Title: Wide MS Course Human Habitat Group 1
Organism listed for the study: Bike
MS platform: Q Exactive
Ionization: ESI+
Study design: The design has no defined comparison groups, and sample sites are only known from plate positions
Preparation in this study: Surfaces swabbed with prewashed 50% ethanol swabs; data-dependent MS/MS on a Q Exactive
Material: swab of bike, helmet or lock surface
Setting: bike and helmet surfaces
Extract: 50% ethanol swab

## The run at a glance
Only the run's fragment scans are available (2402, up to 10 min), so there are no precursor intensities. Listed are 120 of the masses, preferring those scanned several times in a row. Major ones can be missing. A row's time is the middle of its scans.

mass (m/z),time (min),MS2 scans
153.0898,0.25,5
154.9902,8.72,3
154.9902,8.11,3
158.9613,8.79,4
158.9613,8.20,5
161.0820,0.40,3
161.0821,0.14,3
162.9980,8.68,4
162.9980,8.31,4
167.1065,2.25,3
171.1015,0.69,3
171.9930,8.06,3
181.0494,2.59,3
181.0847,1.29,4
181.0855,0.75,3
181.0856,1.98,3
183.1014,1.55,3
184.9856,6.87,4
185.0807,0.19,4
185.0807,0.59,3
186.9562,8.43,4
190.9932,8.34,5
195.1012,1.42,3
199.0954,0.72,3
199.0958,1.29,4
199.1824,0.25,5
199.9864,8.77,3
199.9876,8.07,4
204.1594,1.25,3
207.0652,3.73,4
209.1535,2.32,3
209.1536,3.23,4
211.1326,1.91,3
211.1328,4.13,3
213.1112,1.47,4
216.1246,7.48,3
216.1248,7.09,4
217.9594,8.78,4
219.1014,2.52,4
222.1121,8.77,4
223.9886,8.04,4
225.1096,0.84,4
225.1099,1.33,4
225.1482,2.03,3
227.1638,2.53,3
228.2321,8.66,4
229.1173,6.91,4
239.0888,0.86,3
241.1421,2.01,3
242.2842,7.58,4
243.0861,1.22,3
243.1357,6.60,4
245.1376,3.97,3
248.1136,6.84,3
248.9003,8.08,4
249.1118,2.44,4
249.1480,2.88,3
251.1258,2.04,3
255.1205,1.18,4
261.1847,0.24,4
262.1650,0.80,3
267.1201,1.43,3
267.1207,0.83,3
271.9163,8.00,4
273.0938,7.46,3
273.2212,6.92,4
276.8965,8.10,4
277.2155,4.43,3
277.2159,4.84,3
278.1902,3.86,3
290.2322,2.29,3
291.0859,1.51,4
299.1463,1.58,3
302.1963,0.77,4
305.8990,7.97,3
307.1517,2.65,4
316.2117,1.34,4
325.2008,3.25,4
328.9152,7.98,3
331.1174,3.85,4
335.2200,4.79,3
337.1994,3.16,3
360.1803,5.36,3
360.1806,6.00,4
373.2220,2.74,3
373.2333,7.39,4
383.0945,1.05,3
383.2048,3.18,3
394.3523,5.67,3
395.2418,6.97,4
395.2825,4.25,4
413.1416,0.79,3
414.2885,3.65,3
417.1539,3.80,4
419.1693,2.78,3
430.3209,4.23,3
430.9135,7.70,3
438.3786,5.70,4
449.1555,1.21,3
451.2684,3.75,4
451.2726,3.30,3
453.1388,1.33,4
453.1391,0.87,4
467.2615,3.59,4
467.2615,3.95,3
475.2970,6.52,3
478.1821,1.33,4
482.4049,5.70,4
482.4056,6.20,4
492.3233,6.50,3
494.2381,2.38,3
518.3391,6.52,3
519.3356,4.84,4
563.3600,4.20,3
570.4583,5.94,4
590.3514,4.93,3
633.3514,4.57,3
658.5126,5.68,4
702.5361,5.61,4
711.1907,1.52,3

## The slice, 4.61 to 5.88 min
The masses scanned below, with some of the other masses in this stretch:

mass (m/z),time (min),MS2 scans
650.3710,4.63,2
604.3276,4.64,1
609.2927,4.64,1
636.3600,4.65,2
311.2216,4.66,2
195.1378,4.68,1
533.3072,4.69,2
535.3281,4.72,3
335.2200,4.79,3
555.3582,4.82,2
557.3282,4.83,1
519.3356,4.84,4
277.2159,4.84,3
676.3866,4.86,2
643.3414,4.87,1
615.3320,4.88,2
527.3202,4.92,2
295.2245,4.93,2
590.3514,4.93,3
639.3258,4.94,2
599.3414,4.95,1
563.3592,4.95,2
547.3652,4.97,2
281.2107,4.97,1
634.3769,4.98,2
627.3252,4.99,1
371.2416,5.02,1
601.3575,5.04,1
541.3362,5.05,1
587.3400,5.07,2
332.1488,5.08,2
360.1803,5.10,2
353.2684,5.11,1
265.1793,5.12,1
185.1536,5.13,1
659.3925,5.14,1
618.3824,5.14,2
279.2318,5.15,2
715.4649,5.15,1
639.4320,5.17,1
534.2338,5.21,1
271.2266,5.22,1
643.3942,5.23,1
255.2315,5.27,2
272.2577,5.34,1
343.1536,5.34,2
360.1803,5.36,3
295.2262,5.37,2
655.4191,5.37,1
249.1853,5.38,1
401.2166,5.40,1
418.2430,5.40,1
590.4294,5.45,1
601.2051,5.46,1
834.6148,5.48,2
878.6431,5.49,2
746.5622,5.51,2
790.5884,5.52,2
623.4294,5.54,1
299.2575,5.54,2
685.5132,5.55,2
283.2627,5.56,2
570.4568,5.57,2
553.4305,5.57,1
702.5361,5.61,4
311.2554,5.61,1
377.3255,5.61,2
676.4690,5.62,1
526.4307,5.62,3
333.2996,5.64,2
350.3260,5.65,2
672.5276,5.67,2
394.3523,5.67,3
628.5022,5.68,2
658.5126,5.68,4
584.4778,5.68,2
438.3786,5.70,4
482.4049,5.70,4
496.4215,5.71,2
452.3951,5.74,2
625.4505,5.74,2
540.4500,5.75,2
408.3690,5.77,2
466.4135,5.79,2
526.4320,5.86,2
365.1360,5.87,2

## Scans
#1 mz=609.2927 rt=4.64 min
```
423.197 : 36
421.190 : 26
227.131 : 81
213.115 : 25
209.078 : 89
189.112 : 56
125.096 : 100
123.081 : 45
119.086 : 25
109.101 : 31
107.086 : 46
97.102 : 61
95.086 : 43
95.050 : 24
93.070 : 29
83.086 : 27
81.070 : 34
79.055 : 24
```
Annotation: Fragments with one fitting formula: 119.086 C9H11+, 109.101 C8H13+, 107.086 C8H11+, 97.102 C7H13+, 95.086 C7H11+, 95.050 C6H7O+, 93.070 C7H9+, 83.086 C6H11+, 81.070 C6H9+, 79.055 C6H7+.

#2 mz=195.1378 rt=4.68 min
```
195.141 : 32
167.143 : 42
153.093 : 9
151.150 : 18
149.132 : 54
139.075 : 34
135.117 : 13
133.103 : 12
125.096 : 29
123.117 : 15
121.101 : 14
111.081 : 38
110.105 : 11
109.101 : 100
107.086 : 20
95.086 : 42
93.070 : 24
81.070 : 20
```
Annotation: Ion C12H19O2+, likely [M+H]+ of C12H18O2; structure open.
Peak assignments: 81.070: C6H9+; 93.070: C7H9+; 95.086: C7H11+; 107.086: C8H11+; 109.101: C8H13+; 111.081: C7H11O+; 123.117: C9H15+; 135.117: C10H15+; 139.075: C8H11O2+; 149.132: C11H17+; 167.143: C11H19O+

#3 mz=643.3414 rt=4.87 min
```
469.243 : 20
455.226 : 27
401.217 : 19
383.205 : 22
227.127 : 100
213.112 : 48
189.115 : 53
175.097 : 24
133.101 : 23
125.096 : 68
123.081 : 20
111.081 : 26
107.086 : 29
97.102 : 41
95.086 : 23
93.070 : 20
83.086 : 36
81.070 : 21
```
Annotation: Fragments with one fitting formula: 111.081 C7H11O+, 107.086 C8H11+, 97.102 C7H13+, 95.086 C7H11+, 93.070 C7H9+, 83.086 C6H11+.

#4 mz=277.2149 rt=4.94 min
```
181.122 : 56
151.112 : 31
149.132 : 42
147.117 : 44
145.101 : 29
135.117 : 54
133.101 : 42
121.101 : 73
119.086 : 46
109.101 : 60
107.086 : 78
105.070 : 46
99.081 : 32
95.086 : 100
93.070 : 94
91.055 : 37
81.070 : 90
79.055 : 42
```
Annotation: C18H28O2, [M+H]+: FA 18:4 or an isomer (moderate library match). The chain is known only by its carbons and double bonds. Class: fatty acid.
Peak assignments: 79.055: C6H7+; 81.070: C6H9+; 91.055: C7H7+; 93.070: C7H9+; 95.086: C7H11+; 99.081: C6H11O+; 105.070: C8H9+; 107.086: C8H11+; 109.101: C8H13+; 119.086: C9H11+; 135.117: C10H15+; 145.101: C11H13+; 147.117: C11H15+; 149.132: C11H17+; 151.112: C10H15O+

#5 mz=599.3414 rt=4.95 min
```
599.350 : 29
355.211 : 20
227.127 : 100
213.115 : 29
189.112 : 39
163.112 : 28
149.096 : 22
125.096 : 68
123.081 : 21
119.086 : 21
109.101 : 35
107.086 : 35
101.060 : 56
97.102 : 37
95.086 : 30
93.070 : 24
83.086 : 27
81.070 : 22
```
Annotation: The ion is best explained as C31H51O11+.
Peak assignments: 81.070: C6H9+; 83.086: C6H11+; 93.070: C7H9+; 95.086: C7H11+; 97.102: C7H13+; 101.060: C5H9O2+; 107.086: C8H11+; 109.101: C8H13+; 119.086: C9H11+; 163.112: C11H15O+; 189.112: C9H17O4+; 227.127: C12H19O4+; 355.211: C19H31O6+

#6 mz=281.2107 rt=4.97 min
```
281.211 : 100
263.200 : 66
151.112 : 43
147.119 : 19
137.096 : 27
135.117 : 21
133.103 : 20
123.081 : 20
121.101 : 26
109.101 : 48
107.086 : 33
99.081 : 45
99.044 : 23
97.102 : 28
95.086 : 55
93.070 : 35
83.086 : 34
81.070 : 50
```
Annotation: Ion C17H29O3+, likely [M+H]+ of C17H28O3; structure open.
Peak assignments: 81.070: C6H9+; 83.086: C6H11+; 93.070: C7H9+; 95.086: C7H11+; 97.102: C7H13+; 99.044: C5H7O2+; 99.081: C6H11O+; 107.086: C8H11+; 109.101: C8H13+; 135.117: C10H15+; 137.096: C9H13O+; 151.112: C10H15O+; 263.200: C17H27O2+; 281.211: precursor

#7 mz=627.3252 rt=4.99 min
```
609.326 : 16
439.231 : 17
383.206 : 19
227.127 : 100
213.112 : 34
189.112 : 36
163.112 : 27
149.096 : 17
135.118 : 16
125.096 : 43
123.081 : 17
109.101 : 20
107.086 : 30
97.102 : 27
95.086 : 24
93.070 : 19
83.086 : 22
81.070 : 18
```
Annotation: Fragments with one fitting formula: 163.112 C11H15O+, 109.101 C8H13+, 107.086 C8H11+, 97.102 C7H13+, 95.086 C7H11+, 93.070 C7H9+, 83.086 C6H11+, 81.070 C6H9+.

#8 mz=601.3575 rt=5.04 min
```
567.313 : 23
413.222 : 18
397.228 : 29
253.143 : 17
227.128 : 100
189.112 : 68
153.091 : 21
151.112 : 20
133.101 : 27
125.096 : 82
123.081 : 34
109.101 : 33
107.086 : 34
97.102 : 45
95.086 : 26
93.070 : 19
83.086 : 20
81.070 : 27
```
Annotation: The ion is C31H53O11+. This ion alone may not settle the call.
Peak assignments: 81.070: C6H9+; 83.086: C6H11+; 93.070: C7H9+; 95.086: C7H11+; 97.102: C7H13+; 107.086: C8H11+; 109.101: C8H13+; 151.112: C10H15O+; 189.112: C9H17O4+; 227.128: C12H19O4+; 253.143: C14H21O4+

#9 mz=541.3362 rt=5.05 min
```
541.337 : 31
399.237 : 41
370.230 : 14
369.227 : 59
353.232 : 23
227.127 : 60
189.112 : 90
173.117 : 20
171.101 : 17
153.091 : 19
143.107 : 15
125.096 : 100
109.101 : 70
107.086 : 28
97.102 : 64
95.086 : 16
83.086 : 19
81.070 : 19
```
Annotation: Level 4: C29H49O9+.
Peak assignments: 81.070: C6H9+; 83.086: C6H11+; 95.086: C7H11+; 97.102: C7H13+; 107.086: C8H11+; 109.101: C8H13+; 143.107: C8H15O2+; 171.101: C9H15O3+; 173.117: C9H17O3+; 189.112: C9H17O4+; 227.127: C12H19O4+; 353.232: C20H33O5+; 369.227: C20H33O6+; 399.237: C21H35O7+; 541.337: precursor

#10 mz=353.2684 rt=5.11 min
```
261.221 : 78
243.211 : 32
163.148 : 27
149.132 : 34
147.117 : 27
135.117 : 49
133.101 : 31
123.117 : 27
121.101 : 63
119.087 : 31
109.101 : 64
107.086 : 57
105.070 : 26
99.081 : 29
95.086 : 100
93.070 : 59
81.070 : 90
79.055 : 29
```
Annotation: Ion C21H37O4+, likely [M+H]+ of C21H36O4; structure open.
Peak assignments: 79.055: C6H7+; 81.070: C6H9+; 93.070: C7H9+; 95.086: C7H11+; 99.081: C6H11O+; 105.070: C8H9+; 107.086: C8H11+; 109.101: C8H13+; 123.117: C9H15+; 135.117: C10H15+; 147.117: C11H15+; 149.132: C11H17+; 163.148: C12H19+; 243.211: C18H27+; 261.221: C18H29O+

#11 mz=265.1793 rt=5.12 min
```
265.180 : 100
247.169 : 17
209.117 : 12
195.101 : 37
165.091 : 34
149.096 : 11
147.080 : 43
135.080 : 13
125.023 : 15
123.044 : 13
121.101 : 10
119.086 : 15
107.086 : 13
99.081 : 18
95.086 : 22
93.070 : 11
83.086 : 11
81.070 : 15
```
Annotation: The ion is C16H25O3+.
Peak assignments: 81.070: C6H9+; 83.086: C6H11+; 93.070: C7H9+; 95.086: C7H11+; 99.081: C6H11O+; 107.086: C8H11+; 119.086: C9H11+; 123.044: C7H7O2+; 125.023: C6H5O3+; 147.080: C10H11O+; 165.091: C10H13O2+; 195.101: C11H15O3+; 209.117: C12H17O3+; 247.169: C16H23O2+; 265.180: precursor

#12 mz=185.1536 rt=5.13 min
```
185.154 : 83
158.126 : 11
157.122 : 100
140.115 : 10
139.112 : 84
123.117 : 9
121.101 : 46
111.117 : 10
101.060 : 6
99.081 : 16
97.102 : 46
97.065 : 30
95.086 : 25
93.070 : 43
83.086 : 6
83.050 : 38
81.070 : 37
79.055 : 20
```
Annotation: The ion is C11H21O2+.
Peak assignments: 79.055: C6H7+; 81.070: C6H9+; 83.050: C5H7O+; 83.086: C6H11+; 93.070: C7H9+; 95.086: C7H11+; 97.065: C6H9O+; 97.102: C7H13+; 99.081: C6H11O+; 101.060: C5H9O2+; 111.117: C8H15+; 123.117: C9H15+; 139.112: C9H15O+; 157.122: C9H17O2+; 185.154: precursor

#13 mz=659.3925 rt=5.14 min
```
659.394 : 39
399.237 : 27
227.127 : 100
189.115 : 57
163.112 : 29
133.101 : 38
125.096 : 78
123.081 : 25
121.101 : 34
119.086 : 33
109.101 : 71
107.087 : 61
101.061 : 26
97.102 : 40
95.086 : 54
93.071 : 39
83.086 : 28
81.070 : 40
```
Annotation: Fragments with one fitting formula: 163.112 C11H15O+, 119.086 C9H11+, 109.101 C8H13+, 97.102 C7H13+, 95.086 C7H11+, 81.070 C6H9+.

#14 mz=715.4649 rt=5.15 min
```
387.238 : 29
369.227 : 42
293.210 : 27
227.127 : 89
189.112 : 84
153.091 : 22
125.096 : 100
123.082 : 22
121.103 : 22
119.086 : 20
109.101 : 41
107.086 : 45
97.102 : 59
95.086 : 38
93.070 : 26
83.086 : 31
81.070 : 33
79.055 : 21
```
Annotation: Fragments with one fitting formula: 119.086 C9H11+, 109.101 C8H13+, 107.086 C8H11+, 97.102 C7H13+, 95.086 C7H11+, 93.070 C7H9+, 83.086 C6H11+, 81.070 C6H9+.

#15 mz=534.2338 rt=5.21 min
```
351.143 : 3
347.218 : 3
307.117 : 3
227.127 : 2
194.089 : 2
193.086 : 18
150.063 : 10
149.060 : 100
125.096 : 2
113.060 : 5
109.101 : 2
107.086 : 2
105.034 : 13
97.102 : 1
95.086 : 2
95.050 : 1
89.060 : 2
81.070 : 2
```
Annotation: Ion C27H36NO10+, likely [M+NH4]+ of C27H32O10; structure open. Class: Benzene and substituted derivatives.
Candidates for C27H32O10 [M+NH4]+, with the chance of each: 17% O=C(CCCC(=O)OCCOCCOC(=O)c1ccccc1)OCCOCCOC(=O)c1ccccc1 (in silico); 3% CC(CC(=O)OCCOCCOC(=O)c1ccccc1)C(=O)OCCOCCOC(=O)c1ccccc1 (in silico); 80% something else
Peak assignments: 105.034: C7H5O+; 113.060: C6H9O2+; 149.060: C9H9O2+; 193.086: C11H13O3+

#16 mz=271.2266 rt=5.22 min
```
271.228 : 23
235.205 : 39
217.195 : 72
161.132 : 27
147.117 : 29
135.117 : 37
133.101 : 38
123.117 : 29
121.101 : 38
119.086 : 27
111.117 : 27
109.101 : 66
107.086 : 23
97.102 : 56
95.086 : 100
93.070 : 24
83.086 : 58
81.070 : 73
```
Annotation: Ion C16H31O3+, likely [M+H]+ of C16H30O3; structure open.
Peak assignments: 81.070: C6H9+; 83.086: C6H11+; 93.070: C7H9+; 95.086: C7H11+; 97.102: C7H13+; 107.086: C8H11+; 109.101: C8H13+; 111.117: C8H15+; 119.086: C9H11+; 123.117: C9H15+; 135.117: C10H15+; 147.117: C11H15+; 217.195: C16H25+; 235.205: C16H27O+; 271.228: precursor

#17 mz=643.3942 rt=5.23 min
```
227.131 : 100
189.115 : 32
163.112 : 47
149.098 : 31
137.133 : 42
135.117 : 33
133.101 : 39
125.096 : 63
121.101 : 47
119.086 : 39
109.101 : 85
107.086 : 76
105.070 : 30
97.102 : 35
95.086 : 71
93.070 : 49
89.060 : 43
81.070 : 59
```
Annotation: Fragments with one fitting formula: 163.112 C11H15O+, 137.133 C10H17+, 135.117 C10H15+, 119.086 C9H11+, 109.101 C8H13+, 107.086 C8H11+, 105.070 C8H9+, 97.102 C7H13+, 95.086 C7H11+, 93.070 C7H9+, 89.060 C4H9O2+, 81.070 C6H9+. Ranked ion formulas (unconfirmed): C36H55N2O8+, score 0.32.

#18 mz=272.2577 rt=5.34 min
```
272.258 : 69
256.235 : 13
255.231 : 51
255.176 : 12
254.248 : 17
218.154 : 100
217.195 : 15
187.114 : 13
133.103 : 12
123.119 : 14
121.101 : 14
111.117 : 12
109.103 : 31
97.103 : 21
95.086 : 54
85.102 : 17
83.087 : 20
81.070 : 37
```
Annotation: Tentative composition C16H34NO2+. A better scan would help confirm this.

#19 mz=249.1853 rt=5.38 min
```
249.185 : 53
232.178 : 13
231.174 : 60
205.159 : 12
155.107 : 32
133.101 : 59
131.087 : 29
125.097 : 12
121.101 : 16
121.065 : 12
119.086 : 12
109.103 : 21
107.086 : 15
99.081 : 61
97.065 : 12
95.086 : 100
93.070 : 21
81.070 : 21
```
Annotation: Ion C16H25O2+, likely [M+H]+ of C16H24O2; structure open.
Peak assignments: 81.070: C6H9+; 93.070: C7H9+; 95.086: C7H11+; 97.065: C6H9O+; 99.081: C6H11O+; 107.086: C8H11+; 119.086: C9H11+; 121.065: C8H9O+; 155.107: C9H15O2+; 205.159: C14H21O+; 231.174: C16H23O+; 249.185: precursor

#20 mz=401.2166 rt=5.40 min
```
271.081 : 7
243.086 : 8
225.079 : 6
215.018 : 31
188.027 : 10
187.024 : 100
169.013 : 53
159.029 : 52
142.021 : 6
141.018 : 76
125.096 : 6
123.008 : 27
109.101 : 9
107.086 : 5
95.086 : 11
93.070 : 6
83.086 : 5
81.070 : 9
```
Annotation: Ion C20H33O8+, likely [M+H]+ of C20H32O8; structure open. Class: Carboxylic acids and derivatives.
Peak assignments: 81.070: C6H9+; 83.086: C6H11+; 93.070: C7H9+; 95.086: C7H11+; 107.086: C8H11+; 109.101: C8H13+; 141.018: C6H5O4+; 159.029: C6H7O5+; 169.013: C7H5O5+; 187.024: C7H7O6+; 215.018: C8H7O7+; 243.086: C11H15O6+; 271.081: C12H15O7+

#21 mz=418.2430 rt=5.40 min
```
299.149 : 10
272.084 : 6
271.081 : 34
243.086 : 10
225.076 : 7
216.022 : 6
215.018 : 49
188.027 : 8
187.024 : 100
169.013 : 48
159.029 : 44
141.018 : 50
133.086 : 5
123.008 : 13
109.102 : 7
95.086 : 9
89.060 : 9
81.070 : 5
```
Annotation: Appears at about the same time as scan 20, and the two masses fit one molecule, C20H32O8, as [M+H]+ there and [M+NH4]+ here. That would make the ion C20H36NO8+.
Peak assignments: 81.070: C6H9+; 89.060: C4H9O2+; 95.086: C7H11+; 109.102: C8H13+; 141.018: C6H5O4+; 159.029: C6H7O5+; 169.013: C7H5O5+; 187.024: C7H7O6+; 215.018: C8H7O7+; 225.076: C11H13O5+; 243.086: C11H15O6+; 299.149: C15H23O6+

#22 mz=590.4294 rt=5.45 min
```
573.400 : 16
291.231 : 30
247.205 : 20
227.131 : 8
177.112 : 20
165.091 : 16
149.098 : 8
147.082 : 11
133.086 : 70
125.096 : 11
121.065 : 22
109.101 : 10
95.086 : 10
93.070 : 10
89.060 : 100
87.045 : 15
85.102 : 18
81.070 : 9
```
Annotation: Fragments with one fitting formula: 121.065 C8H9O+, 109.101 C8H13+, 95.086 C7H11+, 93.070 C7H9+, 89.060 C4H9O2+, 87.045 C4H7O2+, 85.102 C6H13+.

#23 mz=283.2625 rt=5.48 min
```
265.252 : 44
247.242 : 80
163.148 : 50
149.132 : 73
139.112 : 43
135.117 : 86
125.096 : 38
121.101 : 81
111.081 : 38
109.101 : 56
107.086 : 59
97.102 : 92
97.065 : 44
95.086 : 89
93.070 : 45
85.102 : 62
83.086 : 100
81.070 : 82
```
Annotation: The ion is C18H35O2+.
Peak assignments: 81.070: C6H9+; 83.086: C6H11+; 85.102: C6H13+; 93.070: C7H9+; 95.086: C7H11+; 97.065: C6H9O+; 97.102: C7H13+; 107.086: C8H11+; 109.101: C8H13+; 111.081: C7H11O+; 135.117: C10H15+; 139.112: C9H15O+; 149.132: C11H17+; 247.242: C18H31+; 265.252: C18H33O+

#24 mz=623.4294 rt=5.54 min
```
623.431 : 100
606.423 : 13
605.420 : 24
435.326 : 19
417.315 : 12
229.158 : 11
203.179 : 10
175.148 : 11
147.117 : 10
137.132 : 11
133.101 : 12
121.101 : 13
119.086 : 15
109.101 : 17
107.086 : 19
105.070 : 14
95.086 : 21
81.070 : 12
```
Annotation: The ion is C39H59O6+.
Peak assignments: 81.070: C6H9+; 95.086: C7H11+; 105.070: C8H9+; 107.086: C8H11+; 109.101: C8H13+; 119.086: C9H11+; 137.132: C10H17+; 147.117: C11H15+; 175.148: C13H19+; 203.179: C15H23+; 229.158: C16H21O+; 417.315: C30H41O+; 435.326: C30H43O2+; 605.420: C39H57O5+; 623.431: precursor

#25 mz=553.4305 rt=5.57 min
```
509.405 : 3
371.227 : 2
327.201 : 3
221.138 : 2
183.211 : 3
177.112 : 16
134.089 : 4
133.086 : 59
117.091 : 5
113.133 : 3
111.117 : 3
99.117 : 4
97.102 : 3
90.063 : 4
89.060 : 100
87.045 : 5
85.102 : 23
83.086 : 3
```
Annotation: Ion C29H61O9+, likely [M+H]+ of C29H60O9; structure open. Class: Organooxygen compounds.
Candidates for C29H60O9 [M+H]+, with the chance of each: 36% CCCCCCCCCCCCCOCCOCCOCCOCCOCCOCCOCCOCCO; 5% CC(C)CCCCCCCCCCOCCOCCOCCOCCOCCOCCOCCOCCO; 59% something else
Peak assignments: 85.102: C6H13+; 87.045: C4H7O2+; 89.060: C4H9O2+; 117.091: C6H13O2+; 177.112: C8H17O4+

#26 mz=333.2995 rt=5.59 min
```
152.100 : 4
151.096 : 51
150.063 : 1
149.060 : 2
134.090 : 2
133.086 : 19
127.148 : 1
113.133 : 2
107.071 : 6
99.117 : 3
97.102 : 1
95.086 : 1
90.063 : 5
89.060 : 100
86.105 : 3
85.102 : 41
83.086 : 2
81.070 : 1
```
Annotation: The ion is C19H41O4+. Class: Organooxygen compounds.
Peak assignments: 85.102: C6H13+; 107.071: C4H11O3+; 151.096: C6H15O4+

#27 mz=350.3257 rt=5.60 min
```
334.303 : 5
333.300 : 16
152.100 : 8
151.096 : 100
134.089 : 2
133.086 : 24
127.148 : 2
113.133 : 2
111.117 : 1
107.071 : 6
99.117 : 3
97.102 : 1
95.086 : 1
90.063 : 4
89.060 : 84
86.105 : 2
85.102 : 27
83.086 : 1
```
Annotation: [M+NH4]+ of C19H40O4; a weak lead is 2-[2-(2-tridecoxyethoxy)ethoxy]ethanol, CCCCCCCCCCCCCOCCOCCOCCO or something close to it. Class: Organooxygen compounds.
Peak assignments: 85.102: C6H13+; 107.071: C4H11O3+; 151.096: C6H15O4+; 333.300: C19H41O4+

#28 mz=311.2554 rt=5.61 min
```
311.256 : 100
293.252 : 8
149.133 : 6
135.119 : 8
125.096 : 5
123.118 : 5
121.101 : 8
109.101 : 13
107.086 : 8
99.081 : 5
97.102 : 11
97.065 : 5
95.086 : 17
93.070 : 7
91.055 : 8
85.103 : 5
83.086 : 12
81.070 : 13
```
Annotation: Ion C17H36NaO3+, likely [M+Na]+ of C17H36O3; structure open. This ion alone may not settle the call.
Peak assignments: 81.070: C6H9+; 83.086: C6H11+; 93.070: C7H9+; 95.086: C7H11+; 97.065: C6H9O+; 97.102: C7H13+; 99.081: C6H11O+; 107.086: C8H11+; 109.101: C8H13+; 149.133: C11H17+; 311.256: precursor

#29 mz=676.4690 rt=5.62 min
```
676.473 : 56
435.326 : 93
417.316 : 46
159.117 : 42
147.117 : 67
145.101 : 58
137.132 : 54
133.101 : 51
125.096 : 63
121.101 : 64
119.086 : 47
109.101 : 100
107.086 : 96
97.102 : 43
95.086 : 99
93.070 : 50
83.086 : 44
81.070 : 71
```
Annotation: Fragments with one fitting formula: 159.117 C12H15+, 147.117 C11H15+, 145.101 C11H13+, 137.132 C10H17+, 119.086 C9H11+, 109.101 C8H13+, 107.086 C8H11+, 97.102 C7H13+, 95.086 C7H11+, 93.070 C7H9+, 83.086 C6H11+, 81.070 C6H9+. Ranked ion formulas (unconfirmed): C39H67NO6P+, score 0.48.

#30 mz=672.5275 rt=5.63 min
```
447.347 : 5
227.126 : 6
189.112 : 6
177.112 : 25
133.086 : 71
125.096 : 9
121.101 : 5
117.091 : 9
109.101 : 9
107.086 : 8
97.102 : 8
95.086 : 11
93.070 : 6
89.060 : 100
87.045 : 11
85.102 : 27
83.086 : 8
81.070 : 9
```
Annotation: Ion C34H74NO11+, likely [M+NH4]+ of C34H70O11; structure open. Class: Organooxygen compounds.
Candidates for C34H70O11 [M+NH4]+, with the chance of each: 50% CCCCCCCCCCCCCCOCCOCCOCCOCCOCCOCCOCCOCCOCCOCCO; 50% something else
Peak assignments: 81.070: C6H9+; 83.086: C6H11+; 85.102: C6H13+; 87.045: C4H7O2+; 89.060: C4H9O2+; 93.070: C7H9+; 95.086: C7H11+; 97.102: C7H13+; 107.086: C8H11+; 109.101: C8H13+; 117.091: C6H13O2+; 177.112: C8H17O4+; 189.112: C9H17O4+

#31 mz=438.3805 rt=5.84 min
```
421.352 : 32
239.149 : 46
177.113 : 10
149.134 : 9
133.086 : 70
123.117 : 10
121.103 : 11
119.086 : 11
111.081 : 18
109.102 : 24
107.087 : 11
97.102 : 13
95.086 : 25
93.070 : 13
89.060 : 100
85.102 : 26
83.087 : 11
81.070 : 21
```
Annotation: Fragments with one fitting formula: 123.117 C9H15+, 119.086 C9H11+, 111.081 C7H11O+, 109.102 C8H13+, 97.102 C7H13+, 95.086 C7H11+, 93.070 C7H9+, 89.060 C4H9O2+, 85.102 C6H13+, 81.070 C6H9+.

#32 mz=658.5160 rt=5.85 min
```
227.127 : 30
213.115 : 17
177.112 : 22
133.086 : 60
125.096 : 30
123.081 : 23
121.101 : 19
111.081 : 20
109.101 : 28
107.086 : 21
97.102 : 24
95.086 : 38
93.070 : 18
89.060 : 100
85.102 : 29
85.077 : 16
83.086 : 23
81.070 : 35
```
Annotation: Fragments with one fitting formula: 111.081 C7H11O+, 109.101 C8H13+, 107.086 C8H11+, 97.102 C7H13+, 95.086 C7H11+, 93.070 C7H9+, 89.060 C4H9O2+, 83.086 C6H11+, 81.070 C6H9+.

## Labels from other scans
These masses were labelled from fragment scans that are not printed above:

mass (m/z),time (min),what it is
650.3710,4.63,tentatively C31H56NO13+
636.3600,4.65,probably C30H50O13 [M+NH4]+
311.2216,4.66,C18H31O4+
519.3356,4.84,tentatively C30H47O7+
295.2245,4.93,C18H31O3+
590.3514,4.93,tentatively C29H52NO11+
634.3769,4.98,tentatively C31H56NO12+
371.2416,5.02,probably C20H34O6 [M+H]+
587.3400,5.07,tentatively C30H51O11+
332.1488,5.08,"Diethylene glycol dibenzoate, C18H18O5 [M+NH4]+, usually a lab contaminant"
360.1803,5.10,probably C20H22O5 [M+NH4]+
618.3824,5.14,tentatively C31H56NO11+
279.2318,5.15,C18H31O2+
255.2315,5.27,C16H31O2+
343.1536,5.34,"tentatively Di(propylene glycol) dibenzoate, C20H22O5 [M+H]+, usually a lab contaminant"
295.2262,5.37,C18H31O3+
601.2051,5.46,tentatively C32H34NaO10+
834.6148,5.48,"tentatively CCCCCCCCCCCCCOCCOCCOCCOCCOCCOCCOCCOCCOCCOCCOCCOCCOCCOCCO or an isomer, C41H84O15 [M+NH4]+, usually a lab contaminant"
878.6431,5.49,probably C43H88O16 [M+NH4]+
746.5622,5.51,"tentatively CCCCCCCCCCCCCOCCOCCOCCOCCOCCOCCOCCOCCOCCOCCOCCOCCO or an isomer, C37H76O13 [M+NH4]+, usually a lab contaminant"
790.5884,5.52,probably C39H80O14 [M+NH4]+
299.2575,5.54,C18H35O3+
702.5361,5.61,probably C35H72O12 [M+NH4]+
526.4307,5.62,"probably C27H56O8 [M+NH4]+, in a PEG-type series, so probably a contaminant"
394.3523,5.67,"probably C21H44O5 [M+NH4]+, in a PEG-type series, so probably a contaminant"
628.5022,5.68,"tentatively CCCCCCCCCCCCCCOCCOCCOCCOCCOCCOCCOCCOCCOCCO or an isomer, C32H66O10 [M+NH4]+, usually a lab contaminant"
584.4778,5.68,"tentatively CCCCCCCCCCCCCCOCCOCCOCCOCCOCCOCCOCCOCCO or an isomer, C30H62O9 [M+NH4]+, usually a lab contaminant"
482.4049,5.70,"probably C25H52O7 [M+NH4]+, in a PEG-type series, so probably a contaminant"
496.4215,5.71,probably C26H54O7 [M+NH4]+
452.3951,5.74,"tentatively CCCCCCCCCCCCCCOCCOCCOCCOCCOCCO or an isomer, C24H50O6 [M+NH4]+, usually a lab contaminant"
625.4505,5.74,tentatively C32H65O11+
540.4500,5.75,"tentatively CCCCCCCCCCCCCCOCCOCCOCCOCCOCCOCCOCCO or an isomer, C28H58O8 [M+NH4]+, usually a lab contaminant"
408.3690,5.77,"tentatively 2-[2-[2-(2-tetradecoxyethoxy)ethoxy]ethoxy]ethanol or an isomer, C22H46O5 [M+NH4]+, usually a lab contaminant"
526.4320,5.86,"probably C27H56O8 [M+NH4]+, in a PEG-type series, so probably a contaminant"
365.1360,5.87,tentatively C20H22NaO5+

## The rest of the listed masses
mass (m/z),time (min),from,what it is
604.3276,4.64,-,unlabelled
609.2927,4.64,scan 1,unlabelled
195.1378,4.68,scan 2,probably C12H18O2 [M+H]+
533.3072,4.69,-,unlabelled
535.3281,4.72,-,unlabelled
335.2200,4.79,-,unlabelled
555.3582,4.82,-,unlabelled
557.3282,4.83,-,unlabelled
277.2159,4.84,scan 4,"tentatively FA 18:4 or an isomer, C18H28O2 [M+H]+"
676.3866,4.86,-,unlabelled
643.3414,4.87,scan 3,unlabelled
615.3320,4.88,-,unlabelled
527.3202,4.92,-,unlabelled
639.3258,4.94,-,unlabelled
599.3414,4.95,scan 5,C31H51O11+
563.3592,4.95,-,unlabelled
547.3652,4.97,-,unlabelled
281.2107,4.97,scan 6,probably C17H28O3 [M+H]+
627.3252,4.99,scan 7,unlabelled
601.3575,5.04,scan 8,probably C31H53O11+
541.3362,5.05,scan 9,C29H49O9+
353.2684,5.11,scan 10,probably C21H36O4 [M+H]+
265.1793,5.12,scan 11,C16H25O3+
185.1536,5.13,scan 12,C11H21O2+
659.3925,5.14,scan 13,unlabelled
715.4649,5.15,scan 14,unlabelled
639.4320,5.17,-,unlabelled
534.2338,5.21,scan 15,probably C27H32O10 [M+NH4]+
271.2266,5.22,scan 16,probably C16H30O3 [M+H]+
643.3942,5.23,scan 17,unlabelled
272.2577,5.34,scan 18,tentatively C16H34NO2+
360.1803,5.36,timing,"probably [M+NH4]+ of the molecule that gives 343.1536 (tentatively Di(propylene glycol) dibenzoate), usually a lab contaminant"
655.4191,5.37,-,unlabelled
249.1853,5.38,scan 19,probably C16H24O2 [M+H]+
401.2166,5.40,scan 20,probably C20H32O8 [M+H]+
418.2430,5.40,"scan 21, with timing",probably [M+NH4]+ of the molecule that gives 401.2166 (C20H32O8)
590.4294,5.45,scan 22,unlabelled
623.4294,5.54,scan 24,C39H59O6+
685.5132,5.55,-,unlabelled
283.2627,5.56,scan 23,C18H35O2+
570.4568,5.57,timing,"probably [M+NH4]+ of the molecule that gives 553.4305 (C29H60O9), in a PEG-type series, so probably a contaminant"
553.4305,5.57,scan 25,"probably C29H60O9 [M+H]+, in a PEG-type series, so probably a contaminant"
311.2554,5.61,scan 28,probably C17H36O3 [M+Na]+
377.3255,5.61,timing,"probably [M+H]+ of the molecule that gives 394.3523 (C21H44O5), in a PEG-type series, so probably a contaminant"
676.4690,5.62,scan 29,unlabelled
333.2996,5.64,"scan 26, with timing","probably [M+H]+ of the molecule that gives 350.3260 (tentatively 2-[2-(2-tridecoxyethoxy)ethoxy]ethanol or an isomer), usually a lab contaminant"
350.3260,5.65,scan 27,"tentatively 2-[2-(2-tridecoxyethoxy)ethoxy]ethanol or an isomer, C19H40O4 [M+NH4]+, usually a lab contaminant"
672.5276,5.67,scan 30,"probably C34H70O11 [M+NH4]+, in a PEG-type series, so probably a contaminant"
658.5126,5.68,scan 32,unlabelled
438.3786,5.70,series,"probably an ethoxylated polymer, one of a series with steps of C2H4O"
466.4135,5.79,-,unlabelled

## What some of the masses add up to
- At 5.34 min, 2 masses probably come from one molecule, tentatively Di(propylene glycol) dibenzoate (C20H22O5), usually a lab contaminant: 343.1536 [M+H]+ and 360.1803 [M+NH4]+.
- At 5.40 min, 2 masses probably come from one molecule, C20H32O8: 401.2166 [M+H]+ and 418.2430 [M+NH4]+.
- At 5.57 min, 2 masses probably come from one molecule, C29H60O9, in a PEG-type series, so probably a contaminant: 553.4305 [M+H]+ and 570.4568 [M+NH4]+.
- At 5.65 min, 2 masses probably come from one molecule, tentatively 2-[2-(2-tridecoxyethoxy)ethoxy]ethanol or an isomer (C19H40O4), usually a lab contaminant: 350.3260 [M+NH4]+ and 333.2996 [M+H]+.
- At 5.67 min, 2 masses probably come from one molecule, C21H44O5, in a PEG-type series, so probably a contaminant: 394.3523 [M+NH4]+ and 377.3255 [M+H]+.